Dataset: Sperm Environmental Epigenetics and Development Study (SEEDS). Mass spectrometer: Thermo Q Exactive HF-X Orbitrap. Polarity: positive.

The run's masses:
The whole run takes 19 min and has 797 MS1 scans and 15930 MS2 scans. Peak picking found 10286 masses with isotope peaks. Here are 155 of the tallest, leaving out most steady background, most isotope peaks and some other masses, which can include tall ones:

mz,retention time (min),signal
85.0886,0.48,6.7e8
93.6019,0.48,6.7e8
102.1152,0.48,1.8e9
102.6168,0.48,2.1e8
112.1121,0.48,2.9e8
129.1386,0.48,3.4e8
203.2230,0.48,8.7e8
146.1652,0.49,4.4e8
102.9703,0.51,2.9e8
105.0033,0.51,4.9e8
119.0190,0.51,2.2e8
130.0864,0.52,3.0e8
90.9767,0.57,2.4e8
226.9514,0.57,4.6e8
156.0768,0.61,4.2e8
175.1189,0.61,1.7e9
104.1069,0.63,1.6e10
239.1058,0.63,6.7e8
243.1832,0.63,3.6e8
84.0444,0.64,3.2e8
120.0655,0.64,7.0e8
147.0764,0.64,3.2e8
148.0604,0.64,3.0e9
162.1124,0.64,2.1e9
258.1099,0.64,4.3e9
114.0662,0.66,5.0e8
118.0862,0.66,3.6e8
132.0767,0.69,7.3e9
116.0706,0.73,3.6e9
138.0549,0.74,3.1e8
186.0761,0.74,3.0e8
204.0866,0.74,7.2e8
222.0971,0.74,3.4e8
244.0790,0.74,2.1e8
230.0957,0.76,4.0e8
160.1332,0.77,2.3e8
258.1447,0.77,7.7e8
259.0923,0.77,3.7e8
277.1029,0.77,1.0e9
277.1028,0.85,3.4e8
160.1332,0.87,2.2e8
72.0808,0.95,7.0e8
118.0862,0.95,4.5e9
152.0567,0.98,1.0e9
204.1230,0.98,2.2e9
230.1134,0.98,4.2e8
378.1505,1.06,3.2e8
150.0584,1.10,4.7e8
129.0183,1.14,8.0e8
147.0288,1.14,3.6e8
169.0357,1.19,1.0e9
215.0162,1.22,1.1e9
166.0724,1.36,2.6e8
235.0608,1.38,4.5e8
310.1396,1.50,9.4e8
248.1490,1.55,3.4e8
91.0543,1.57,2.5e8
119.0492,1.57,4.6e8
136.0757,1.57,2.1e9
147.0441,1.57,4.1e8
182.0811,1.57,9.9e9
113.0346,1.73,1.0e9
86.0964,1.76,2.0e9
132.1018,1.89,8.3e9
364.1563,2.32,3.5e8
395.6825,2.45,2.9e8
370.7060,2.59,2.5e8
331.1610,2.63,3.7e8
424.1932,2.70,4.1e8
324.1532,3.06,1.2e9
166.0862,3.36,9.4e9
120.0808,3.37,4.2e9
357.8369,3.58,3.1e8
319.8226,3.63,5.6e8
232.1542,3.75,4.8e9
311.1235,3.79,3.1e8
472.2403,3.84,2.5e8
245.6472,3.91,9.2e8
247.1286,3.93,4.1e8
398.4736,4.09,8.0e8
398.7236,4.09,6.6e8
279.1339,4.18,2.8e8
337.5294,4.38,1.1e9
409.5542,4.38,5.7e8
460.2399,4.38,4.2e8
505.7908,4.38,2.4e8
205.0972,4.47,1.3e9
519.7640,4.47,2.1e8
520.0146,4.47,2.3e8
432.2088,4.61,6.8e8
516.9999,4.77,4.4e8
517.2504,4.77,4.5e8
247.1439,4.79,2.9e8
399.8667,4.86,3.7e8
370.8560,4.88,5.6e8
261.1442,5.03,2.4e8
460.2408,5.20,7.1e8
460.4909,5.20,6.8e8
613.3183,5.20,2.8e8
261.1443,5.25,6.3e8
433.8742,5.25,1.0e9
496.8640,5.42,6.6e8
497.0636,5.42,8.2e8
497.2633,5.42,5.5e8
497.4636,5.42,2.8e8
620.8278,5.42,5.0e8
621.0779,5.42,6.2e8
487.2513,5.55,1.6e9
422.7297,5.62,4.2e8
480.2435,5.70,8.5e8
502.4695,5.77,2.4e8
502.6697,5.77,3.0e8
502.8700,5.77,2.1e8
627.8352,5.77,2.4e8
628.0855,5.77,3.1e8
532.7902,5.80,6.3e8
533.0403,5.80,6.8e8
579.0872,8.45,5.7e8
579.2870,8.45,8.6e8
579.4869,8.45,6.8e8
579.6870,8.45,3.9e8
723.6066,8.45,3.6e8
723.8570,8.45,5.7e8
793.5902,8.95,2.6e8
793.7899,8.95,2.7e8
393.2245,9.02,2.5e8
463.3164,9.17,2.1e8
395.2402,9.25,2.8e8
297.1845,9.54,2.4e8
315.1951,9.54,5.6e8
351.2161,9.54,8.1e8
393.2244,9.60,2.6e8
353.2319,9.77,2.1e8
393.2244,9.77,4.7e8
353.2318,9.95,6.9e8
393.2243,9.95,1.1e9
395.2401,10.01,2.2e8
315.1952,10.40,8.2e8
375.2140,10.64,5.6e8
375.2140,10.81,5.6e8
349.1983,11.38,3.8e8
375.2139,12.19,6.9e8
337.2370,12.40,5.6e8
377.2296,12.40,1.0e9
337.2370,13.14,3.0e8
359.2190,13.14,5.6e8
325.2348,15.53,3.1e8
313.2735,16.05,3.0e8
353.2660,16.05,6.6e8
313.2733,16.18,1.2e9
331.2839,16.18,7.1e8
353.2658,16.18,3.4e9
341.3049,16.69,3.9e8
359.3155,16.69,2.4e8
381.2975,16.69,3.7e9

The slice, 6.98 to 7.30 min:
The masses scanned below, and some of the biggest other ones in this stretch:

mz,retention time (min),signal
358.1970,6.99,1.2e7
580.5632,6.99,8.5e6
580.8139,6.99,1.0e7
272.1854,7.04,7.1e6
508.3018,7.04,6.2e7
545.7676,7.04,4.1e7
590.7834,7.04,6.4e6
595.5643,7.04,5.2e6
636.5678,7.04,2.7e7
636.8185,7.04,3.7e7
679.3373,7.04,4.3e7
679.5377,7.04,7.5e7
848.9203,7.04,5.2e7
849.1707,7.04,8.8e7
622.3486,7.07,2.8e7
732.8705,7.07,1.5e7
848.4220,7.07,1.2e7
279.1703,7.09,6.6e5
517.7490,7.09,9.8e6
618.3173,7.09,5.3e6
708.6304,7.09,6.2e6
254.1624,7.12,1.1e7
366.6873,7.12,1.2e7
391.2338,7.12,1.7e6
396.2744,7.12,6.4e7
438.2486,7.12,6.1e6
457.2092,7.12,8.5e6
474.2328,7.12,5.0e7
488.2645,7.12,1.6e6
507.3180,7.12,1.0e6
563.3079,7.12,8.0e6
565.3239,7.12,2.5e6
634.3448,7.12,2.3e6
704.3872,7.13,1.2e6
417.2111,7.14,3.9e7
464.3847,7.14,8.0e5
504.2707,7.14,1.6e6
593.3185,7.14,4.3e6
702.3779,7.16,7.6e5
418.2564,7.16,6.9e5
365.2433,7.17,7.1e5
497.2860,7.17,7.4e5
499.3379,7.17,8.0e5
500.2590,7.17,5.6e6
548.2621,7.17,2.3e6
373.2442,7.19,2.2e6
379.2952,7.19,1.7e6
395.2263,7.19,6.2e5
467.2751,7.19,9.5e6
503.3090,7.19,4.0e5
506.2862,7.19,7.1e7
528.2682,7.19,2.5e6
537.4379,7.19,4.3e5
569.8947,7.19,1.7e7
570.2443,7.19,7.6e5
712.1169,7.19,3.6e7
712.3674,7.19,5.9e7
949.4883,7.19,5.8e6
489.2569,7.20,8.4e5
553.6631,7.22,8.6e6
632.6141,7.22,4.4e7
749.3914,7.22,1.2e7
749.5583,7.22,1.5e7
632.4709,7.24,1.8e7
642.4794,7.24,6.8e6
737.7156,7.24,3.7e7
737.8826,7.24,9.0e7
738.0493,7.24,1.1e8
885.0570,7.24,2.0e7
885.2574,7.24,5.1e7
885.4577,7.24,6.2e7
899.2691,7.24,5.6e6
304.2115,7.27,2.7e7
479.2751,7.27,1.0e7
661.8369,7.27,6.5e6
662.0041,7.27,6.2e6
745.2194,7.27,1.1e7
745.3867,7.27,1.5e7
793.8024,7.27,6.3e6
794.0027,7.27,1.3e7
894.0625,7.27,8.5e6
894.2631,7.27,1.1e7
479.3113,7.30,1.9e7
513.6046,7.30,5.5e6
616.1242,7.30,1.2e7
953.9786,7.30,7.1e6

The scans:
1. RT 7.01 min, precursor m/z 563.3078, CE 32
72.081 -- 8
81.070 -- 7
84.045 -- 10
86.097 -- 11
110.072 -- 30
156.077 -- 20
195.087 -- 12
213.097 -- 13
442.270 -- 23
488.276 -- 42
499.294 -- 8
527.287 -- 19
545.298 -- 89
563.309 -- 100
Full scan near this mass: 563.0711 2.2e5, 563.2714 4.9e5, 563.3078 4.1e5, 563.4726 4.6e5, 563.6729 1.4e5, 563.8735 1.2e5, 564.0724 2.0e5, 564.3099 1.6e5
Neutral losses: H2O to 545.298, C2H5NO2 to 488.276. Tentative formulas, best first: C28H43N4O8+ 0.51. Top candidate: [M+H]+ of C28H42N4O8. Under C28H43N4O8+: fragments: 545.298 C28H41N4O7+, 527.287 C28H39N4O6+, 488.276 C26H38N3O6+, 442.270 C25H36N3O4+, 213.097 C7H17O7+, 156.077 C6H10N3O2+, 110.072 C5H8N3+, 86.097 C5H12N+, 84.045 C4H6NO+, 81.070 C6H9+, 72.081 C4H10N+. The spectrum may be mixed.

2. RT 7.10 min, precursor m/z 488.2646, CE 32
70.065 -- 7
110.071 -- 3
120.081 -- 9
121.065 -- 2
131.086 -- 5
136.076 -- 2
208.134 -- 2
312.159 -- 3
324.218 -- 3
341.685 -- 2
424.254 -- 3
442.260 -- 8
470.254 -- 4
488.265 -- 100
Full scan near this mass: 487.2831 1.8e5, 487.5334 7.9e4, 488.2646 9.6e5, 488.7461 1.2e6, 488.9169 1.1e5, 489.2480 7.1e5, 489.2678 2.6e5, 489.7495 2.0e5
C27H38NO7+; most likely C27H37NO7 as [M+H]+. No structure assigned. The spectrum may be mixed.
Fragment ions: m/z 488.265 C27H38NO7+ (precursor); m/z 470.254 C27H36NO6+; m/z 442.260 C26H36NO5+; m/z 312.159 C19H22NO3+; m/z 208.134 C12H18NO2+; m/z 136.076 C8H10NO+; m/z 131.086 C10H11+; m/z 121.065 C8H9O+; m/z 120.081 C8H10N+; m/z 70.065 C4H8N+

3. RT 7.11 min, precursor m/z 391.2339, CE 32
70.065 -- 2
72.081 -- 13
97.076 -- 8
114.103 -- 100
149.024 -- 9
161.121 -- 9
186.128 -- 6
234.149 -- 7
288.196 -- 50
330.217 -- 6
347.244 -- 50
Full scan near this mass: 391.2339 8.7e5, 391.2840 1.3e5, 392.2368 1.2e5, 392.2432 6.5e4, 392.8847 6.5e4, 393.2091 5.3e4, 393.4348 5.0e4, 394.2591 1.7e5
Neutral losses: CO2 to 347.244. Tentative formulas, best first: C20H31N4O4+ 0.69. Top candidate: [M+H]+ of C20H30N4O4. Under C20H31N4O4+: assigned product ions: 347.244 C19H31N4O2+, 330.217 C19H28N3O2+, 288.196 C18H26NO2+, 234.149 C14H20NO2+, 186.128 C13H16N+, 149.024 C8H5O3+, 114.103 C5H12N3+, 97.076 C5H9N2+, 72.081 C4H10N+.

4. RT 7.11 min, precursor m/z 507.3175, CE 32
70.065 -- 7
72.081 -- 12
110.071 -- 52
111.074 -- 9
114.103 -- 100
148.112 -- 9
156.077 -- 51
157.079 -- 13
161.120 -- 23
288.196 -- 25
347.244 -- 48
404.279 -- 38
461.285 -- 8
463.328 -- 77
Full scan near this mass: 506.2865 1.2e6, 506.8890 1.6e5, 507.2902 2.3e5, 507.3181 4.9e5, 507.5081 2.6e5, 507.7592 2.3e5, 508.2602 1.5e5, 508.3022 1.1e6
Tentative composition C26H43N4O6+. This ion alone may not settle the call. The spectrum may be mixed.
Fragment ions: m/z 463.328 C25H43N4O4+; m/z 404.279 C24H38NO4+; m/z 288.196 C18H26NO2+; m/z 161.120 C11H15N+•; m/z 156.077 C6H10N3O2+; m/z 148.112 C10H14N+; m/z 114.103 C5H12N3+; m/z 110.071 C5H8N3+; m/z 72.081 C4H10N+; m/z 70.065 C4H8N+

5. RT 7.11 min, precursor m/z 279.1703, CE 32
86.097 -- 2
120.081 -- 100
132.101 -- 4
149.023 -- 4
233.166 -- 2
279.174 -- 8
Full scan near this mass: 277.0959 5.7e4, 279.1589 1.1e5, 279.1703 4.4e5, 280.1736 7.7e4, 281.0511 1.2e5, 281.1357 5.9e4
[M+H]+ of C15H22N2O3; a weak lead is H-Phe-Leu-OH, CC(C)CC(NC(=O)C(N)Cc1ccccc1)C(=O)O or something close to it.
Fragment ions: m/z 149.023 C8H5O3+; m/z 120.081 C8H10N+

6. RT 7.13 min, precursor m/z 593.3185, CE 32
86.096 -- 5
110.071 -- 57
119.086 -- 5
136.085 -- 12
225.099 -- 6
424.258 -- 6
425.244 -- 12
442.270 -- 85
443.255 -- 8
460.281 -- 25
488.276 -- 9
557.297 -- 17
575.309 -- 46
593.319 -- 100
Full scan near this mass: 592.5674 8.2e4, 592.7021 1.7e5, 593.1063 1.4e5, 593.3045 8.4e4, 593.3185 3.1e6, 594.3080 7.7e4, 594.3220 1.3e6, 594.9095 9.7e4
Neutral losses: H2O to 575.309, 2 H2O to 557.297. Tentative formulas, best first: C29H45N4O9+ 0.69. Top candidate: [M+H]+ of C29H44N4O9. Under C29H45N4O9+: fragments: 575.309 C29H43N4O8+, 557.297 C29H41N4O7+, 488.276 C26H38N3O6+, 460.281 C25H38N3O5+, 443.255 C25H35N2O5+, 442.270 C25H36N3O4+, 425.244 C25H33N2O4+, 424.258 C25H34N3O3+, 225.099 C9H13N4O3+, 119.086 C9H11+, 110.071 C5H8N3+, 86.096 C5H12N+.

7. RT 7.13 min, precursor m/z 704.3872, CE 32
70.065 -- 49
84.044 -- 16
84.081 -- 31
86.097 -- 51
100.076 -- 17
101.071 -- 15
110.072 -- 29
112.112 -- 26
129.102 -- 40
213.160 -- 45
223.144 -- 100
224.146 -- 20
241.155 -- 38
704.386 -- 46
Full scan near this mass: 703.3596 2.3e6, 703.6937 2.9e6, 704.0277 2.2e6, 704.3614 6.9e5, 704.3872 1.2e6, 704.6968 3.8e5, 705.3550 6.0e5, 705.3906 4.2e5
By mass alone: 129.102 C6H13N2O+, 112.112 C7H14N+, 110.072 C5H8N3+, 101.071 C4H9N2O+, 100.076 C5H10NO+, 86.097 C5H12N+, 84.081 C5H10N+, 84.044 C4H6NO+, 70.065 C4H8N+. Possible markers: 110.072 (histidine immonium), 86.097 (leucine or isoleucine immonium), 84.081 (lysine or pipecolate immonium). The spectrum may be mixed.

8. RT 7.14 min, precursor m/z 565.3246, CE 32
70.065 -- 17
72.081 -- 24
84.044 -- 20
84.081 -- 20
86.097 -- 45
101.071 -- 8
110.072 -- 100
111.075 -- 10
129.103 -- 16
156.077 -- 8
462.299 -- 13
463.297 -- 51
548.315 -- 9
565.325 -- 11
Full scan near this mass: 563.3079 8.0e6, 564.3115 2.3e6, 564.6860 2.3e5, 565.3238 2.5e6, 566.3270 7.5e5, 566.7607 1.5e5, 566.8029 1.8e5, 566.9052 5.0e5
By mass alone: 156.077 C6H10N3O2+, 110.072 C5H8N3+, 101.071 C4H9N2O+, 86.097 C5H12N+, 84.081 C5H10N+, 84.044 C4H6NO+, 72.081 C4H10N+, 70.065 C4H8N+. Possible markers: 110.072 (histidine immonium), 86.097 (leucine or isoleucine immonium), 84.081 (lysine or pipecolate immonium). Tentative formulas, best first: C25H49N4O8S+ 0.29.

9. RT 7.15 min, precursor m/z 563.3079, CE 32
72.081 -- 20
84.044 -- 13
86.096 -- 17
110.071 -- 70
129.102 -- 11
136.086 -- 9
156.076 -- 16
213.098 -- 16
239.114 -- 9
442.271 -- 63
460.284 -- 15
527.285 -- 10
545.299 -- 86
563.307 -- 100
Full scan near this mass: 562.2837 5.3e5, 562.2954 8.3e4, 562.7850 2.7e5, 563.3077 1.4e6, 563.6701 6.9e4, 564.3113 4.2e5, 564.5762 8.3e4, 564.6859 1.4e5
Tentative composition C28H43N4O8+.
Fragment ions: m/z 563.307 C28H43N4O8+ (precursor); m/z 545.299 C28H41N4O7+; m/z 527.285 C28H39N4O6+; m/z 442.271 C25H36N3O4+; m/z 239.114 C10H15N4O3+; m/z 156.076 C6H10N3O2+; m/z 136.086 C7H10N3+; m/z 129.102 C6H13N2O+; m/z 110.071 C5H8N3+; m/z 86.096 C5H12N+; m/z 84.044 C4H6NO+; m/z 72.081 C4H10N+

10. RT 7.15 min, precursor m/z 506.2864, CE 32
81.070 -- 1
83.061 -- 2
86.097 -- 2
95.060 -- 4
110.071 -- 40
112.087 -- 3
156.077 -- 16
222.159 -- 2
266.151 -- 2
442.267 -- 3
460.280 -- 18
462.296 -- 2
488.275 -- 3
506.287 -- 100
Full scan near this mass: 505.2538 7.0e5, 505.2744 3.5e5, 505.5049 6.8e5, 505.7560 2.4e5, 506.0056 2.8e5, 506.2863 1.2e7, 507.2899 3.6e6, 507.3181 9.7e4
C26H40N3O7+; most likely C26H39N3O7 as [M+H]+. No structure assigned.
Fragment ions: m/z 506.287 C26H40N3O7+ (precursor); m/z 488.275 C26H38N3O6+; m/z 462.296 C25H40N3O5+; m/z 460.280 C25H38N3O5+; m/z 156.077 C6H10N3O2+; m/z 112.087 C5H10N3+; m/z 110.071 C5H8N3+; m/z 95.060 C5H7N2+; m/z 86.097 C5H12N+; m/z 83.061 C4H7N2+

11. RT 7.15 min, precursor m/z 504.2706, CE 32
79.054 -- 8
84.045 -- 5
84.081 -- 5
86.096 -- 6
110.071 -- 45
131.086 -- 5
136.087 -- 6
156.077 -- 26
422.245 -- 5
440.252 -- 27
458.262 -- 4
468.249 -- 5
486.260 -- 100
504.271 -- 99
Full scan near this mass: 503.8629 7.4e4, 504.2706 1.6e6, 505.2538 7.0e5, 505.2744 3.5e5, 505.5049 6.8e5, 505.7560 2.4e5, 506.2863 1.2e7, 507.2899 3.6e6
C26H38N3O7+; most likely C26H37N3O7 as [M+H]+. No structure assigned.
Fragment ions: m/z 504.271 C26H38N3O7+ (precursor); m/z 486.260 C26H36N3O6+; m/z 468.249 C26H34N3O5+; m/z 440.252 C22H36N2O7+•; m/z 422.245 C25H32N3O3+; m/z 156.077 C6H10N3O2+; m/z 136.087 C7H10N3+; m/z 131.086 C10H11+; m/z 110.071 C5H8N3+; m/z 86.096 C5H12N+; m/z 84.081 C5H10N+; m/z 84.045 C4H6NO+; m/z 79.054 C6H7+

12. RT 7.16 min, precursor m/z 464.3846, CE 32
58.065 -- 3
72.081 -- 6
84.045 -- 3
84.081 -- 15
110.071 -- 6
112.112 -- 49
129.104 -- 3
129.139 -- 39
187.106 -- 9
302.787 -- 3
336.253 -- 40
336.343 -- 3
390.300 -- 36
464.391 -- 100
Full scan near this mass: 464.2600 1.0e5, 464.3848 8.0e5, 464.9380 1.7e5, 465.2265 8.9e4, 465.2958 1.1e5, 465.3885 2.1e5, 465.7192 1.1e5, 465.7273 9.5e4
Tentative formulas, best first: C27H50N3O3+ 0.74. Top candidate: [M+H]+ of C27H49N3O3. Under C27H50N3O3+: fragments: 390.300 C24H40NO3+, 336.253 C20H34NO3+, 129.139 C7H17N2+, 112.112 C7H14N+, 110.071 C5H8N3+, 84.081 C5H10N+, 84.045 C4H6NO+, 72.081 C4H10N+, 58.065 C3H8N+.

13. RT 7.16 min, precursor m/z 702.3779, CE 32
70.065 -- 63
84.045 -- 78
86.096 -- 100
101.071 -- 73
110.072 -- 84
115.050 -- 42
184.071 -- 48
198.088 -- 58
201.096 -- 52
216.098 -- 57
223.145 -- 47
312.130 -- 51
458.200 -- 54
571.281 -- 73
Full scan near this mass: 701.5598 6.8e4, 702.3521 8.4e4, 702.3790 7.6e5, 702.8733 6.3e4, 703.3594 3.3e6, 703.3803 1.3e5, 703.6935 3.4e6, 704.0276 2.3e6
By mass alone: 115.050 C4H7N2O2+, 110.072 C5H8N3+, 101.071 C4H9N2O+, 86.096 C5H12N+, 84.045 C4H6NO+, 70.065 C4H8N+. Possible markers: 110.072 (histidine immonium), 84.045 (glutamate or glutamine fragment), 70.065 (proline immonium). Tentative formulas, best first: C38H49FN7O5+ 0.22.

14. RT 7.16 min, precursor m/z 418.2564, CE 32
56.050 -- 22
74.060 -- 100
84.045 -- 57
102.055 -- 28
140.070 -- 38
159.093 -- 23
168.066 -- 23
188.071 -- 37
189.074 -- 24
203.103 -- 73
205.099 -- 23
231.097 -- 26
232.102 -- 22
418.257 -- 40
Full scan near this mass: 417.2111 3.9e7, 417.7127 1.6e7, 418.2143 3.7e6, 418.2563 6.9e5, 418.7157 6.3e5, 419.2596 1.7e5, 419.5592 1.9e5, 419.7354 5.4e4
Composition C22H37NNaO5+; not identified further. This ion alone may not settle the call.
Fragment ions: m/z 418.257 C22H37NNaO5+ (precursor); m/z 189.074 C6H14NaO5+; m/z 188.071 C11H10NO2+; m/z 168.066 C8H10NO3+; m/z 140.070 C7H10NO2+; m/z 102.055 C4H8NO2+; m/z 84.045 C4H6NO+; m/z 74.060 C3H8NO+; m/z 56.050 C3H6N+

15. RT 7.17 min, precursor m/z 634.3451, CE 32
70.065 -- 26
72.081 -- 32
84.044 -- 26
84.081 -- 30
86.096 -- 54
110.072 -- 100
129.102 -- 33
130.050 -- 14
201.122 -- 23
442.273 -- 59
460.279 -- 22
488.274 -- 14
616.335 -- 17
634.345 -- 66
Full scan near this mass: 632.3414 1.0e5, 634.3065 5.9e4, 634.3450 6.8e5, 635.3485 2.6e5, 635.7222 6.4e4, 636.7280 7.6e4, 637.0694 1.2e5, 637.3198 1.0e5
Neutral losses: H2O to 616.335. By mass alone: 130.050 C5H8NO3+, 129.102 C6H13N2O+, 110.072 C5H8N3+, 86.096 C5H12N+, 84.081 C5H10N+, 84.044 C4H6NO+, 72.081 C4H10N+, 70.065 C4H8N+. Possible markers: 110.072 (histidine immonium), 86.096 (leucine or isoleucine immonium), 84.081 (lysine or pipecolate immonium). Tentative formulas, best first: C31H48N5O9+ 0.29.

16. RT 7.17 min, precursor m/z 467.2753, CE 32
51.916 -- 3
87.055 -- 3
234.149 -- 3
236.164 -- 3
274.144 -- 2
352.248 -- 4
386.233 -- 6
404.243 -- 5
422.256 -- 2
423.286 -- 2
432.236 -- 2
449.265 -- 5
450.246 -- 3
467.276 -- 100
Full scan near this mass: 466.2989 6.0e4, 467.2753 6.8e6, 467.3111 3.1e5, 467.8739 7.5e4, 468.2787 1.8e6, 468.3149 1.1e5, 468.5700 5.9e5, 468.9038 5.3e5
Tentative composition C24H39N2O7+.
Fragment ions: m/z 467.276 C24H39N2O7+ (precursor); m/z 449.265 C24H37N2O6+; m/z 423.286 C23H39N2O5+; m/z 404.243 C23H34NO5+; m/z 386.233 C23H32NO4+; m/z 352.248 C20H34NO4+; m/z 274.144 C16H20NO3+; m/z 236.164 C14H22NO2+; m/z 234.149 C14H20NO2+; m/z 87.055 C3H7N2O+

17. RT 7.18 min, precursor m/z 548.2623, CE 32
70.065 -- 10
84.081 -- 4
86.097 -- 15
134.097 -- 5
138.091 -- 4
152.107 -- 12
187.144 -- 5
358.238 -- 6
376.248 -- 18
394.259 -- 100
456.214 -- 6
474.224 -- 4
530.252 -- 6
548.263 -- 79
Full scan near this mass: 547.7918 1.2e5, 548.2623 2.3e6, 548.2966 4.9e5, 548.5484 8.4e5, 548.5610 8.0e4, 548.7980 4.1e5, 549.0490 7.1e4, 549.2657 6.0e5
By mass alone: 152.107 C9H14NO+, 134.097 C9H12N+, 86.097 C5H12N+, 70.065 C4H8N+. Tentative formulas, best first: C24H42N3O9S+ 0.15.

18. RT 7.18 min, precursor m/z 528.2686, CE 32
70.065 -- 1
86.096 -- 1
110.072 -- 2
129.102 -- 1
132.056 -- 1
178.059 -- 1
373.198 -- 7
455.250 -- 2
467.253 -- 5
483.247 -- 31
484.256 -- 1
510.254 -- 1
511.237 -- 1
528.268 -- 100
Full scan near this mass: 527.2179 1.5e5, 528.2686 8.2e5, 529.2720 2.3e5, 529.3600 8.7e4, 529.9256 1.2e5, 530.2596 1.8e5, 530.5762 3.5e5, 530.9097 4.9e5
Comes out with scan 10, and the two masses fit one molecule, C26H39N3O7, as [M+H]+ there and [M+Na]+ here. The ion is then C26H39N3NaO7+.
Fragment ions: m/z 528.268 C26H39N3NaO7+ (precursor); m/z 483.247 C25H36N2NaO6+; m/z 467.253 C25H36N2NaO5+; m/z 110.072 C5H8N3+

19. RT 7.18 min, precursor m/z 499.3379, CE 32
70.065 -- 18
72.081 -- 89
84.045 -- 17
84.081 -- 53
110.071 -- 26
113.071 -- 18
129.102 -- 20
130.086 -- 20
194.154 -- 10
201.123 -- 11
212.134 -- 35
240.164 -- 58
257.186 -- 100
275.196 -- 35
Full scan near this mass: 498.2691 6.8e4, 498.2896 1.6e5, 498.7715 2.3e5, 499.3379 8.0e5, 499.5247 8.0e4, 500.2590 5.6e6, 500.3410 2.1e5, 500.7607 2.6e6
By mass alone: 129.102 C6H13N2O+, 113.071 C5H9N2O+, 110.071 C5H8N3+, 84.081 C5H10N+, 84.045 C4H6NO+, 72.081 C4H10N+, 70.065 C4H8N+. Possible markers: 110.071 (histidine immonium), 84.081 (lysine or pipecolate immonium), 84.045 (glutamate or glutamine fragment).

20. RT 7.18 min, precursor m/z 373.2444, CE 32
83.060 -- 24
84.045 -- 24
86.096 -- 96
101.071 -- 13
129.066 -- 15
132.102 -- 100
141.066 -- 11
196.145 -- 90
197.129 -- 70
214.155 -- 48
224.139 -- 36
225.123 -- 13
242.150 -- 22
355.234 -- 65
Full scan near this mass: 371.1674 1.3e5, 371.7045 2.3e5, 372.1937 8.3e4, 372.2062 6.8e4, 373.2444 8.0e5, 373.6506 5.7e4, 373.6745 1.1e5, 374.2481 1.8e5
Composition C17H33N4O5+; not identified further.
Fragment ions: m/z 355.234 C17H31N4O4+; m/z 242.150 C11H20N3O3+; m/z 225.123 C11H17N2O3+; m/z 224.139 C11H18N3O2+; m/z 214.155 C10H20N3O2+; m/z 197.129 C10H17N2O2+; m/z 196.145 C10H18N3O+; m/z 141.066 C6H9N2O2+; m/z 132.102 C6H14NO2+; m/z 129.066 C5H9N2O2+; m/z 101.071 C4H9N2O+; m/z 86.096 C5H12N+; m/z 84.045 C4H6NO+; m/z 83.060 C4H7N2+

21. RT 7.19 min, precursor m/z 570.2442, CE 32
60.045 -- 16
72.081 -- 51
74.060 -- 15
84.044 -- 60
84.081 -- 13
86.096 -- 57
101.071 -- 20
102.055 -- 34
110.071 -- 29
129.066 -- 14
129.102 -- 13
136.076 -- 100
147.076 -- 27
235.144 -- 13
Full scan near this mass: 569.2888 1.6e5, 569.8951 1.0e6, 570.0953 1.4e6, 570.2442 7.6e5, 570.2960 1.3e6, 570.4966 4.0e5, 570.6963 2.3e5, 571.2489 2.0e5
By mass alone: 147.076 C5H11N2O3+, 136.076 C8H10NO+, 129.066 C5H9N2O2+, 110.071 C5H8N3+, 102.055 C4H8NO2+, 101.071 C4H9N2O+, 86.096 C5H12N+, 84.081 C5H10N+, 84.044 C4H6NO+, 74.060 C3H8NO+, 72.081 C4H10N+, 60.045 C2H6NO+. Possible markers: 136.076 (tyrosine immonium), 110.071 (histidine immonium), 86.096 (leucine or isoleucine immonium). The spectrum may be mixed.

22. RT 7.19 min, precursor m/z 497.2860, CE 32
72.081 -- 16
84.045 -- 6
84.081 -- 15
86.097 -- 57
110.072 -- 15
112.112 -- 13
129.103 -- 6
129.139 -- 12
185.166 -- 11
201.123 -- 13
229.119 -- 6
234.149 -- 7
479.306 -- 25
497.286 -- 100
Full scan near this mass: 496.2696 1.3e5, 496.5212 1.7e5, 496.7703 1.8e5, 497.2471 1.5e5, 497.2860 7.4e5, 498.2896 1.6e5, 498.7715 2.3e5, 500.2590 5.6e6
Tentative composition C25H41N2O8+. This ion alone may not settle the call. The spectrum may be mixed.
Fragment ions: m/z 497.286 C25H41N2O8+ (precursor); m/z 234.149 C14H20NO2+; m/z 229.119 C10H17N2O4+; m/z 201.123 C9H17N2O3+; m/z 185.166 C10H21N2O+; m/z 129.139 C7H17N2+; m/z 129.103 C6H13N2O+; m/z 112.112 C7H14N+; m/z 86.097 C5H12N+; m/z 84.081 C5H10N+; m/z 84.045 C4H6NO+; m/z 72.081 C4H10N+

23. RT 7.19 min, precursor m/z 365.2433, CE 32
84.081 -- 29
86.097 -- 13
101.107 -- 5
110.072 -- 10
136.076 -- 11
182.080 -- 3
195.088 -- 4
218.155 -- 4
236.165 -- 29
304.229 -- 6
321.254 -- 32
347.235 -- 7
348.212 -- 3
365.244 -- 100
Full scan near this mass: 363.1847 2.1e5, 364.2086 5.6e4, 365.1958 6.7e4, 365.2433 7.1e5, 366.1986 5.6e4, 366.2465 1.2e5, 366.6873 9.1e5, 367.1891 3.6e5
Tentative composition C20H33N2O4+.
Fragment ions: m/z 365.244 C20H33N2O4+ (precursor); m/z 321.254 C19H33N2O2+; m/z 236.165 C14H22NO2+; m/z 218.155 C14H20NO+; m/z 136.076 C8H10NO+; m/z 101.107 C5H13N2+; m/z 86.097 C5H12N+; m/z 84.081 C5H10N+

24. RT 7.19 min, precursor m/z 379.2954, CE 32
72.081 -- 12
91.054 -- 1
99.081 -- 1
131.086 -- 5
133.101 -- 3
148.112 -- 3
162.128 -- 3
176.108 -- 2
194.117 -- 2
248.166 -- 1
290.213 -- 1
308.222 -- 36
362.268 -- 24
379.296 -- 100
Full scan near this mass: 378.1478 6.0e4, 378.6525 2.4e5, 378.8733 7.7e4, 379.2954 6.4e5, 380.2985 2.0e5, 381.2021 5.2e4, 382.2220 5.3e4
Tentative composition C22H39N2O3+.
Fragment ions: m/z 379.296 C22H39N2O3+ (precursor); m/z 362.268 C22H36NO3+; m/z 308.222 C18H30NO3+; m/z 194.117 C11H16NO2+; m/z 176.108 C11H14NO+; m/z 162.128 C11H16N+; m/z 148.112 C10H14N+; m/z 133.101 C10H13+; m/z 131.086 C10H11+; m/z 72.081 C4H10N+

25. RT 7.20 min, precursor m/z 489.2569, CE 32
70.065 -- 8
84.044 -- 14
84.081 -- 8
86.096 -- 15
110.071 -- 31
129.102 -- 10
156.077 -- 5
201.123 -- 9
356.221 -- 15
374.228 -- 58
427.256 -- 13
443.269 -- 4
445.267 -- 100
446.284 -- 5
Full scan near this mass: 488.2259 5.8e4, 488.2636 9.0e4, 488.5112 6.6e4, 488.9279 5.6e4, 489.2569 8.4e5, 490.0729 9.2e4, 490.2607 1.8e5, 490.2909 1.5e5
Tentative composition C24H38N2NaO7+. This ion alone may not settle the call.
Fragment ions: m/z 445.267 C23H38N2NaO5+; m/z 427.256 C23H36N2NaO4+; m/z 356.221 C20H31NNaO3+; m/z 201.123 C9H17N2O3+; m/z 129.102 C6H13N2O+; m/z 86.096 C5H12N+; m/z 84.081 C5H10N+; m/z 84.044 C4H6NO+; m/z 70.065 C4H8N+

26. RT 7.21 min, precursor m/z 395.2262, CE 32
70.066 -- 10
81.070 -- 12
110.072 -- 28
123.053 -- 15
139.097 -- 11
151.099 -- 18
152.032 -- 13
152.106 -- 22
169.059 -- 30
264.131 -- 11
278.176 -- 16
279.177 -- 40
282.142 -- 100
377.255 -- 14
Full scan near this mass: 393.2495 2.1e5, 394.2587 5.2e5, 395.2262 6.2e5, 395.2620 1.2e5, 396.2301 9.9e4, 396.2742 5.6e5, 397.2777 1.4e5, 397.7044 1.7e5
C17H32N4NaO5+; most likely C17H32N4O5 as [M+Na]+. No structure assigned. A better scan would help confirm this.
Fragment ions: m/z 282.142 C11H21N3NaO4+; m/z 278.176 C16H24NO3+; m/z 169.059 C5H10N2NaO3+; m/z 152.106 C7H12N4+•; m/z 152.032 C5H7NNaO3+; m/z 151.099 C9H13NO+•; m/z 139.097 C6H11N4+; m/z 123.053 C4H8N2NaO+; m/z 110.072 C5H8N3+; m/z 81.070 C6H9+; m/z 70.066 C4H8N+

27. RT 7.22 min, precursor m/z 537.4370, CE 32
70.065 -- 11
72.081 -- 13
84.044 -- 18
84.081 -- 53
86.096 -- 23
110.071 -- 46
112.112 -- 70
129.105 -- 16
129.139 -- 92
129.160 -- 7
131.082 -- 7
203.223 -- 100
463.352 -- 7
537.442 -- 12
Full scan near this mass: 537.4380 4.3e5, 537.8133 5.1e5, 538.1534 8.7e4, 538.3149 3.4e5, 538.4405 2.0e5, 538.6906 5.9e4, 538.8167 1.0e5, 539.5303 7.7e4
By mass alone: 131.082 C5H11N2O2+, 129.139 C7H17N2+, 112.112 C7H14N+, 110.071 C5H8N3+, 86.096 C5H12N+, 84.081 C5H10N+, 84.044 C4H6NO+, 72.081 C4H10N+, 70.065 C4H8N+. Possible markers: 110.071 (histidine immonium), 86.096 (leucine or isoleucine immonium), 84.081 (lysine or pipecolate immonium). Tentative formulas, best first: C30H57N4O4+ 0.35. The spectrum may be mixed.

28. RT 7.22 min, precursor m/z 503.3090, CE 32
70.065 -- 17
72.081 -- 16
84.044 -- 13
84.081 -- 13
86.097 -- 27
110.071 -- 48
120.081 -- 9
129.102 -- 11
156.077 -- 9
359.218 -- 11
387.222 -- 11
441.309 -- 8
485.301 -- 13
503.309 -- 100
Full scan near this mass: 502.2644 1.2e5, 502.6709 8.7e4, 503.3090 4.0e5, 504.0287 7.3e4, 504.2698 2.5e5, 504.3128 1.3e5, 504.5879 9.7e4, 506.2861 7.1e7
Tentative composition C26H44N2NaO6+. This ion alone may not settle the call.
Fragment ions: m/z 503.309 C26H44N2NaO6+ (precursor); m/z 441.309 C25H42N2NaO3+; m/z 359.218 C17H31N2O6+; m/z 129.102 C6H13N2O+; m/z 120.081 C8H10N+; m/z 86.097 C5H12N+; m/z 84.081 C5H10N+; m/z 84.044 C4H6NO+; m/z 72.081 C4H10N+; m/z 70.065 C4H8N+

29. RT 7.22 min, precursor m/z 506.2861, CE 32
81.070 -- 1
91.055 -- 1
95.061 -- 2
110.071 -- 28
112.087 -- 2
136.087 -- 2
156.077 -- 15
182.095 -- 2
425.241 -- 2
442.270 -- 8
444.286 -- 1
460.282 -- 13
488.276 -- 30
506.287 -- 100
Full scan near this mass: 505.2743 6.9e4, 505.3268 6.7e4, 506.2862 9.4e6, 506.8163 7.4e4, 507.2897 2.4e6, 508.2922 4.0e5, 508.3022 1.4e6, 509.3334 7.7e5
C26H40N3O7+; most likely C26H39N3O7 as [M+H]+. No structure assigned.
Fragment ions: m/z 506.287 C26H40N3O7+ (precursor); m/z 488.276 C26H38N3O6+; m/z 460.282 C25H38N3O5+; m/z 444.286 C25H38N3O4+; m/z 442.270 C25H36N3O4+; m/z 156.077 C6H10N3O2+; m/z 136.087 C7H10N3+; m/z 112.087 C5H10N3+; m/z 110.071 C5H8N3+; m/z 95.061 C5H7N2+; m/z 91.055 C7H7+; m/z 81.070 C6H9+

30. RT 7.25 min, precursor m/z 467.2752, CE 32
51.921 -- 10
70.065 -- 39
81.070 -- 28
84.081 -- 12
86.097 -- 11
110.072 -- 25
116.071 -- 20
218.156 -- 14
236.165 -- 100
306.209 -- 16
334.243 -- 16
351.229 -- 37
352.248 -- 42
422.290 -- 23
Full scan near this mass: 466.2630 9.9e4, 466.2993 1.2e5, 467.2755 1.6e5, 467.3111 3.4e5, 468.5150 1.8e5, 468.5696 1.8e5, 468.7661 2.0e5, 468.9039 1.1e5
Tentative composition C24H39N2O7+. A better scan would help confirm this. The spectrum may be mixed.
Fragment ions: m/z 352.248 C20H34NO4+; m/z 351.229 C19H31N2O4+; m/z 306.209 C21H26N2+•; m/z 236.165 C14H22NO2+; m/z 116.071 C5H10NO2+; m/z 86.097 C5H12N+; m/z 84.081 C5H10N+; m/z 81.070 C6H9+; m/z 70.065 C4H8N+

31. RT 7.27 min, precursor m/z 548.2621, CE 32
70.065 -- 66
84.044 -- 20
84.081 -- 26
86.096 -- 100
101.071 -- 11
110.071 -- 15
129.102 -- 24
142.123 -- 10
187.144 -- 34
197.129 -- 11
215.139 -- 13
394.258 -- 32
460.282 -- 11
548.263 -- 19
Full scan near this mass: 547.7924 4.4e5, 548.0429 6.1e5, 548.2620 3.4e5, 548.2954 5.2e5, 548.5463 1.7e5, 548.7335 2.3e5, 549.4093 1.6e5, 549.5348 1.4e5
By mass alone: 142.123 C8H16NO+, 129.102 C6H13N2O+, 110.071 C5H8N3+, 101.071 C4H9N2O+, 86.096 C5H12N+, 84.081 C5H10N+, 84.044 C4H6NO+, 70.065 C4H8N+. Possible markers: 86.096 (leucine or isoleucine immonium), 84.081 (lysine or pipecolate immonium), 84.044 (glutamate or glutamine fragment). The spectrum may be mixed.

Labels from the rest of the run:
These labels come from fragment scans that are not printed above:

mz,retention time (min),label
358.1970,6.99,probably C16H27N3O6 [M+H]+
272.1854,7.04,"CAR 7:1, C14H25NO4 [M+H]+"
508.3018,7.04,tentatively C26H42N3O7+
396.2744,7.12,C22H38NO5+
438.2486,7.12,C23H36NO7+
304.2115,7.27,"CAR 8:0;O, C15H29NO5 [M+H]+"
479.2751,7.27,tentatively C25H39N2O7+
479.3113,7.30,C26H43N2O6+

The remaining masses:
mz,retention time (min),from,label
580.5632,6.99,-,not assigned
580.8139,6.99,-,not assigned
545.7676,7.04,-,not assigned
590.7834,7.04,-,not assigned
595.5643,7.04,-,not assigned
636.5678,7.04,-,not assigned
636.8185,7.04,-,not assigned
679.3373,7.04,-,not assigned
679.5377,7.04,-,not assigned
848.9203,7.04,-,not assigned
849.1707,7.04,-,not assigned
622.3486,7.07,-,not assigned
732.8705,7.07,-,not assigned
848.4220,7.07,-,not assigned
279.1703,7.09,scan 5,"tentatively H-Phe-Leu-OH or an isomer, C15H22N2O3 [M+H]+"
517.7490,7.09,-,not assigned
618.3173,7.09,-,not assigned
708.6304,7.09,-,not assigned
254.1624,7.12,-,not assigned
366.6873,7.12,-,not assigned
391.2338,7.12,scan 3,not assigned
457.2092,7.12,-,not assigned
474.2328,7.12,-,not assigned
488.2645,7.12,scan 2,probably C27H37NO7 [M+H]+ (the spectrum may be mixed)
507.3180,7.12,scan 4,tentatively C26H43N4O6+ (the spectrum may be mixed)
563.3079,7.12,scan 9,tentatively C28H43N4O8+
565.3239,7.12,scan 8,not assigned
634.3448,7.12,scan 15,not assigned
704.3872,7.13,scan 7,not assigned
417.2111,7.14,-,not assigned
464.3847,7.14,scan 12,not assigned
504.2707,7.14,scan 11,probably C26H37N3O7 [M+H]+
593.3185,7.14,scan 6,not assigned
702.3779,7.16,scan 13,not assigned
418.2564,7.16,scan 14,probably C22H37NNaO5+
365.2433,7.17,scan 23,tentatively C20H33N2O4+
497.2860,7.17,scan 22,tentatively C25H41N2O8+ (the spectrum may be mixed)
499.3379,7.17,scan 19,not assigned
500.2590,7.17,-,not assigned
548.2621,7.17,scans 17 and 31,not assigned
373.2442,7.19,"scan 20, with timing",probably [M+H]+ of the molecule that gives 395.2263 (C17H32N4O5)
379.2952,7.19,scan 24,tentatively C22H39N2O3+
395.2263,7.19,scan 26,probably C17H32N4O5 [M+Na]+
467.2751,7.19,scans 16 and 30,tentatively C24H39N2O7+
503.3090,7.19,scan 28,tentatively C26H44N2NaO6+
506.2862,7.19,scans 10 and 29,probably C26H39N3O7 [M+H]+
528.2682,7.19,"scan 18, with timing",probably [M+Na]+ of the molecule that gives 506.2862 (C26H39N3O7)
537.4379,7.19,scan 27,not assigned
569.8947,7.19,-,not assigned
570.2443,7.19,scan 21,not assigned
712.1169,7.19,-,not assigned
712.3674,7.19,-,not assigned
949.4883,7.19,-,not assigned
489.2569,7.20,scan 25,tentatively C24H38N2NaO7+
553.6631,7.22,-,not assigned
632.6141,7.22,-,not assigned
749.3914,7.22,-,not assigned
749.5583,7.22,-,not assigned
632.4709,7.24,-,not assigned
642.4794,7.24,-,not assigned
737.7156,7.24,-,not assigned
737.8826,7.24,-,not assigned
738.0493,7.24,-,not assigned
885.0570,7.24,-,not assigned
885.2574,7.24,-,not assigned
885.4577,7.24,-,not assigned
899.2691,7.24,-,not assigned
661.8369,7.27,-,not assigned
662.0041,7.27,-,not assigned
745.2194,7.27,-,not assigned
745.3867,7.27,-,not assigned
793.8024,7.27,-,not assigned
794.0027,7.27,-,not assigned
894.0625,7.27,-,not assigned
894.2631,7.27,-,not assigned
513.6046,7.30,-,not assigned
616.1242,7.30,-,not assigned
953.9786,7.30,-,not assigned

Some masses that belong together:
- At 7.19 min, 2 masses probably come from one molecule, C26H39N3O7: 506.2862 [M+H]+ and 528.2682 [M+Na]+.
- At 7.19 min, 2 masses probably come from one molecule, C17H32N4O5: 395.2263 [M+Na]+ and 373.2442 [M+H]+.